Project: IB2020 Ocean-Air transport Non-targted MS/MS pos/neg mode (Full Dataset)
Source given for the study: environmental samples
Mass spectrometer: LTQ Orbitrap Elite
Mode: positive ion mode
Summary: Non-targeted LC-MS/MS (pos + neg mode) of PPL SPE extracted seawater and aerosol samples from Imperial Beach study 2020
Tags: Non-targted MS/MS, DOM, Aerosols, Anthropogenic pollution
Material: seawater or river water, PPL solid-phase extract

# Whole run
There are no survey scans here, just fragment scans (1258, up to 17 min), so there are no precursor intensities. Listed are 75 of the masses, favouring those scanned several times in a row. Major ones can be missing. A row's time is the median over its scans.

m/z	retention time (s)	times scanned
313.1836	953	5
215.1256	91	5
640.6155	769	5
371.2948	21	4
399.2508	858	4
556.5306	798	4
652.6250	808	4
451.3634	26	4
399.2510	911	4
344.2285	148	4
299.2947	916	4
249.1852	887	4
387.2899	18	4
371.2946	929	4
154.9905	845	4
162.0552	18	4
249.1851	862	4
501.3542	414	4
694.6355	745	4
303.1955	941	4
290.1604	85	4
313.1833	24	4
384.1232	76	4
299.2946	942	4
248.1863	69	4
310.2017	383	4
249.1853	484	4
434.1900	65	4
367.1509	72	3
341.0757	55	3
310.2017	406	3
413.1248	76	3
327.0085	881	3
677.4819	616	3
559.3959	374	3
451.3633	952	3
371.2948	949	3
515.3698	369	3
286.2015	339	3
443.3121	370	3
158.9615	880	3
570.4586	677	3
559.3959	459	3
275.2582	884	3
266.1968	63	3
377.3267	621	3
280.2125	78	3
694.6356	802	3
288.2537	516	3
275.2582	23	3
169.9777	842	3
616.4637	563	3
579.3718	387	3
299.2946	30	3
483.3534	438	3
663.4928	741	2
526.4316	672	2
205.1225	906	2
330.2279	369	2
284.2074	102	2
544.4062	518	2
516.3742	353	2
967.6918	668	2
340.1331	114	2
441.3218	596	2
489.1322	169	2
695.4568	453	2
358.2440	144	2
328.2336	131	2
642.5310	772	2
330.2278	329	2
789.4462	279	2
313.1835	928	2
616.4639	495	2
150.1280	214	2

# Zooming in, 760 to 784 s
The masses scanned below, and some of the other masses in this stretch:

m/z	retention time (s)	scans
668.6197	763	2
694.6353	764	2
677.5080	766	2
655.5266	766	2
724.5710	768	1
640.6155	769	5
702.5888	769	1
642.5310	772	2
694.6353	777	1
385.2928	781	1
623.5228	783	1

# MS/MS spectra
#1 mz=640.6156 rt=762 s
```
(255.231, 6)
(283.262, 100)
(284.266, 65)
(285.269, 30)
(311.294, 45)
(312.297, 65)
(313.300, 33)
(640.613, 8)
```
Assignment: Tentative composition C40H80NO4+. The selected precursor is its M+2 isotope peak.

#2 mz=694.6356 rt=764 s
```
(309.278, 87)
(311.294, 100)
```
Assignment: Tentative composition C43H84NO5+.
Peaks: 311.294 C20H39O2+; 309.278 C20H37O2+

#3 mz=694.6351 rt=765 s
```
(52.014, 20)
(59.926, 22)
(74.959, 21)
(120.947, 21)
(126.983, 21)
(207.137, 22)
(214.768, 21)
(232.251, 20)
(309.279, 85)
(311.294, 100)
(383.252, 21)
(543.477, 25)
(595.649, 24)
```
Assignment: Tentative composition C43H84NO5+.

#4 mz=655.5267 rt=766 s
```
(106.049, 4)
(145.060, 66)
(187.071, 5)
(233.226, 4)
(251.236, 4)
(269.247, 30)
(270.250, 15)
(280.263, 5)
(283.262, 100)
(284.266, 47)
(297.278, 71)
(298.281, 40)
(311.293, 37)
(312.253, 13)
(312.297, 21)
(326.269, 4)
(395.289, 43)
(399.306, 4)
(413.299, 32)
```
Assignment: [M+H]+ of C37H70N2O7; a weak lead is CC(C)CCCCCCCCCCCC(=O)OC(CCCCCCCCCCCC(C)C)CC(=O)NCC(=O)NC(CO)C(=O)O or something close to it.
Peaks: 413.299 C22H41N2O5+; 395.289 C22H39N2O4+; 326.269 C19H36NO3+; 312.253 C18H34NO3+; 311.293 C20H39O2+; 297.278 C19H37O2+; 283.262 C18H35O2+; 280.263 C18H34NO+; 269.247 C17H33O2+; 251.236 C17H31O+; 233.226 C17H29+; 187.071 C7H11N2O4+; 145.060 C5H9N2O3+; 106.049 C3H8NO3+
Possible structures for C37H70N2O7 [M+H]+ (probability): CC(C)CCCCCCCCCCCC(=O)OC(CCCCCCCCCCCC(C)C)CC(=O)NCC(=O)NC(CO)C(=O)O (29%); NAGlySer 15:0/17:0, CCCCCCCCCCCCCCC(=O)OC(CCCCCCCC)CCCCCCCC(=O)NCC(=O)NC(CO)C(=O)O (6%); none of these (65%)

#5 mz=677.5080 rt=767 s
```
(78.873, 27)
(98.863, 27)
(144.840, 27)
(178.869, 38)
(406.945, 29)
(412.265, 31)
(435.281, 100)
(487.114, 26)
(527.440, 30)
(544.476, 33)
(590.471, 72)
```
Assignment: Comes out with scan 4, and together they fit one molecule, C37H70N2O7, as [M+H]+ there and [M+Na]+ here. So this ion is probably C37H70N2NaO7+.
Peaks: 590.471 C34H65NNaO5+ (C3H5NO2 lost); 435.281 C22H40N2NaO5+; 412.265 C20H39NNaO6+
Possible structures for C37H70N2O7 [M+Na]+ (probability): CC(C)CCCCCCCCCCCC(=O)OC(CCCCCCCCCCCC(C)C)CC(=O)NCC(=O)NC(CO)C(=O)O (43%); NAGlySer 15:0/17:0, CCCCCCCCCCCCCCC(=O)OC(CCCCCCCC)CCCCCCCC(=O)NCC(=O)NC(CO)C(=O)O (6%); CCCC(C)CCCCCCCCCC(CC(=O)NCC(=O)NC(CO)C(=O)O)OC(=O)CCCCCCCCCCCC(C)C (4%); none of these (47%)

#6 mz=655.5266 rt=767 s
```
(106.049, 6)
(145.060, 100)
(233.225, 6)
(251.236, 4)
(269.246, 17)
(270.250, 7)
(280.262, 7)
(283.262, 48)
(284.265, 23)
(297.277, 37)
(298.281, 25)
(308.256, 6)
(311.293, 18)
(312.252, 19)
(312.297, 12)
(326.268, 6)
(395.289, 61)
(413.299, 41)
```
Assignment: [M+H]+ of C37H70N2O7; a weak lead is CC(C)CCCCCCCCCCCC(=O)OC(CCCCCCCCCCCC(C)C)CC(=O)NCC(=O)NC(CO)C(=O)O or something close to it. Likely class: Carboxylic acids and derivatives.
Peaks: 413.299 C22H41N2O5+; 395.289 C22H39N2O4+; 326.268 C19H36NO3+; 312.252 C18H34NO3+; 311.293 C20H39O2+; 308.256 C19H34NO2+; 297.277 C19H37O2+; 283.262 C18H35O2+; 280.262 C18H34NO+; 269.246 C17H33O2+; 251.236 C17H31O+; 233.225 C17H29+; 145.060 C5H9N2O3+; 106.049 C3H8NO3+
Possible structures for C37H70N2O7 [M+H]+ (probability): CC(C)CCCCCCCCCCCC(=O)OC(CCCCCCCCCCCC(C)C)CC(=O)NCC(=O)NC(CO)C(=O)O (29%); NAGlySer 15:0/17:0, CCCCCCCCCCCCCCC(=O)OC(CCCCCCCC)CCCCCCCC(=O)NCC(=O)NC(CO)C(=O)O (6%); none of these (65%)

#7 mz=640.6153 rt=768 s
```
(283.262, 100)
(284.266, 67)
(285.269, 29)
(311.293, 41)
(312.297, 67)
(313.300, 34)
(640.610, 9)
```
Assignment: Tentative composition C40H80NO4+. The selected precursor is its M+2 isotope peak.

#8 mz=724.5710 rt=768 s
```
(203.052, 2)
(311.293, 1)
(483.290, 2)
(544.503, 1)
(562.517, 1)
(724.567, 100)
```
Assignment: Likely the lipid HexCer 34:0;O2 (C40H79NO8, [M+Na]+).
Peaks: 724.567 C40H79NNaO8+ precursor; 544.503 C34H67NNaO2+; 483.290 C24H44NaO8+; 311.293 C20H39O2+; 203.052 C6H12NaO6+

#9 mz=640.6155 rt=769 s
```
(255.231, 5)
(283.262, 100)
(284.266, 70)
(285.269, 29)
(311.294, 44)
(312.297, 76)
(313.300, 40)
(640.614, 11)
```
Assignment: Tentative composition C40H80NO4+. The selected precursor is its M+2 isotope peak.

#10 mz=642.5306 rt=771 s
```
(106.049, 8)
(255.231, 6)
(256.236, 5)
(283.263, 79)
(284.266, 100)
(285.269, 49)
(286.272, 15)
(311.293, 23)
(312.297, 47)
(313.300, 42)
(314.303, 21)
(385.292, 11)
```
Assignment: Ion formula C37H72NO7+; adduct and structure open. Another ion of the same compound would help confirm this.

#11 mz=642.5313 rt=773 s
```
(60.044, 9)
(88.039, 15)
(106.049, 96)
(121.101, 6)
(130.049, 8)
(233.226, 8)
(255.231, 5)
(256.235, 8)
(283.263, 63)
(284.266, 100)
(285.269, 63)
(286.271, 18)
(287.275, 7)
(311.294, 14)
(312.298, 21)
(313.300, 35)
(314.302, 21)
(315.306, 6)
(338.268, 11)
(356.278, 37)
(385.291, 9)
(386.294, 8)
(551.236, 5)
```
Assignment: Tentative composition C37H72NO7+. Another ion of the same compound would help confirm this.

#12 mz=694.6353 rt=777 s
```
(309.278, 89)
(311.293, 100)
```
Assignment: Tentative composition C43H84NO5+.
Peaks: 311.293 C20H39O2+; 309.278 C20H37O2+

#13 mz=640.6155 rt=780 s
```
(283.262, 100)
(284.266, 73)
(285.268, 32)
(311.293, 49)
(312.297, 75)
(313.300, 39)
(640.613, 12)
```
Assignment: Tentative composition C40H80NO4+. The selected precursor is its M+2 isotope peak.

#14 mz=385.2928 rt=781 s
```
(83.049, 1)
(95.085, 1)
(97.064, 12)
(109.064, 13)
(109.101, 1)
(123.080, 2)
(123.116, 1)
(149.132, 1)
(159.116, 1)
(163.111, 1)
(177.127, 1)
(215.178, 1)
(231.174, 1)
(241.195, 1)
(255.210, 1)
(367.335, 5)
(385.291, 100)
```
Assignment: Low-mass fragments fit 159.116 C12H15+, 123.080 C8H11O+, 109.101 C8H13+, 109.064 C7H9O+, 97.064 C6H9O+, 95.085 C7H11+, 83.049 C5H7O+.

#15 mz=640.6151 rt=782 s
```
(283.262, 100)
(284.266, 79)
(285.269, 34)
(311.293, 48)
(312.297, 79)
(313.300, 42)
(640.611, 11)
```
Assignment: Tentative composition C40H80NO4+. The selected precursor is its M+2 isotope peak.

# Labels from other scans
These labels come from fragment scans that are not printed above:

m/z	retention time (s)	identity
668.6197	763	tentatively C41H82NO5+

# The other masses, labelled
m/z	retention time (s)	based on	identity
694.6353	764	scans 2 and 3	tentatively C43H84NO5+
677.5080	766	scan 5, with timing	probably [M+Na]+ of the molecule that gives 655.5266 (C37H70N2O7)
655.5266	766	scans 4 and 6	tentatively CC(C)CCCCCCCCCCCC(=O)OC(CCCCCCCCCCCC(C)C)CC(=O)NCC(=O)NC(CO)C(=O)O or an isomer, C37H70N2O7 [M+H]+
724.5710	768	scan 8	likely HexCer 34:0;O2, C40H79NO8 [M+Na]+
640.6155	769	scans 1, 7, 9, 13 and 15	perhaps an isotope peak of C40H80NO4+
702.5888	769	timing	probably [M+H]+ of the molecule that gives 724.5710 (likely HexCer 34:0;O2)
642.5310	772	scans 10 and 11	probably C37H72NO7+
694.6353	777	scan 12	tentatively C43H84NO5+
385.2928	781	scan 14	no label
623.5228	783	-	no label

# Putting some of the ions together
- At 766 s, 2 masses probably come from one molecule, tentatively CC(C)CCCCCCCCCCCC(=O)OC(CCCCCCCCCCCC(C)C)CC(=O)NCC(=O)NC(CO)C(=O)O or an isomer (C37H70N2O7): 655.5266 [M+H]+ and 677.5080 [M+Na]+.
- At 768 s, 2 masses probably come from one molecule, likely HexCer 34:0;O2 (C40H79NO8): 724.5710 [M+Na]+ and 702.5888 [M+H]+.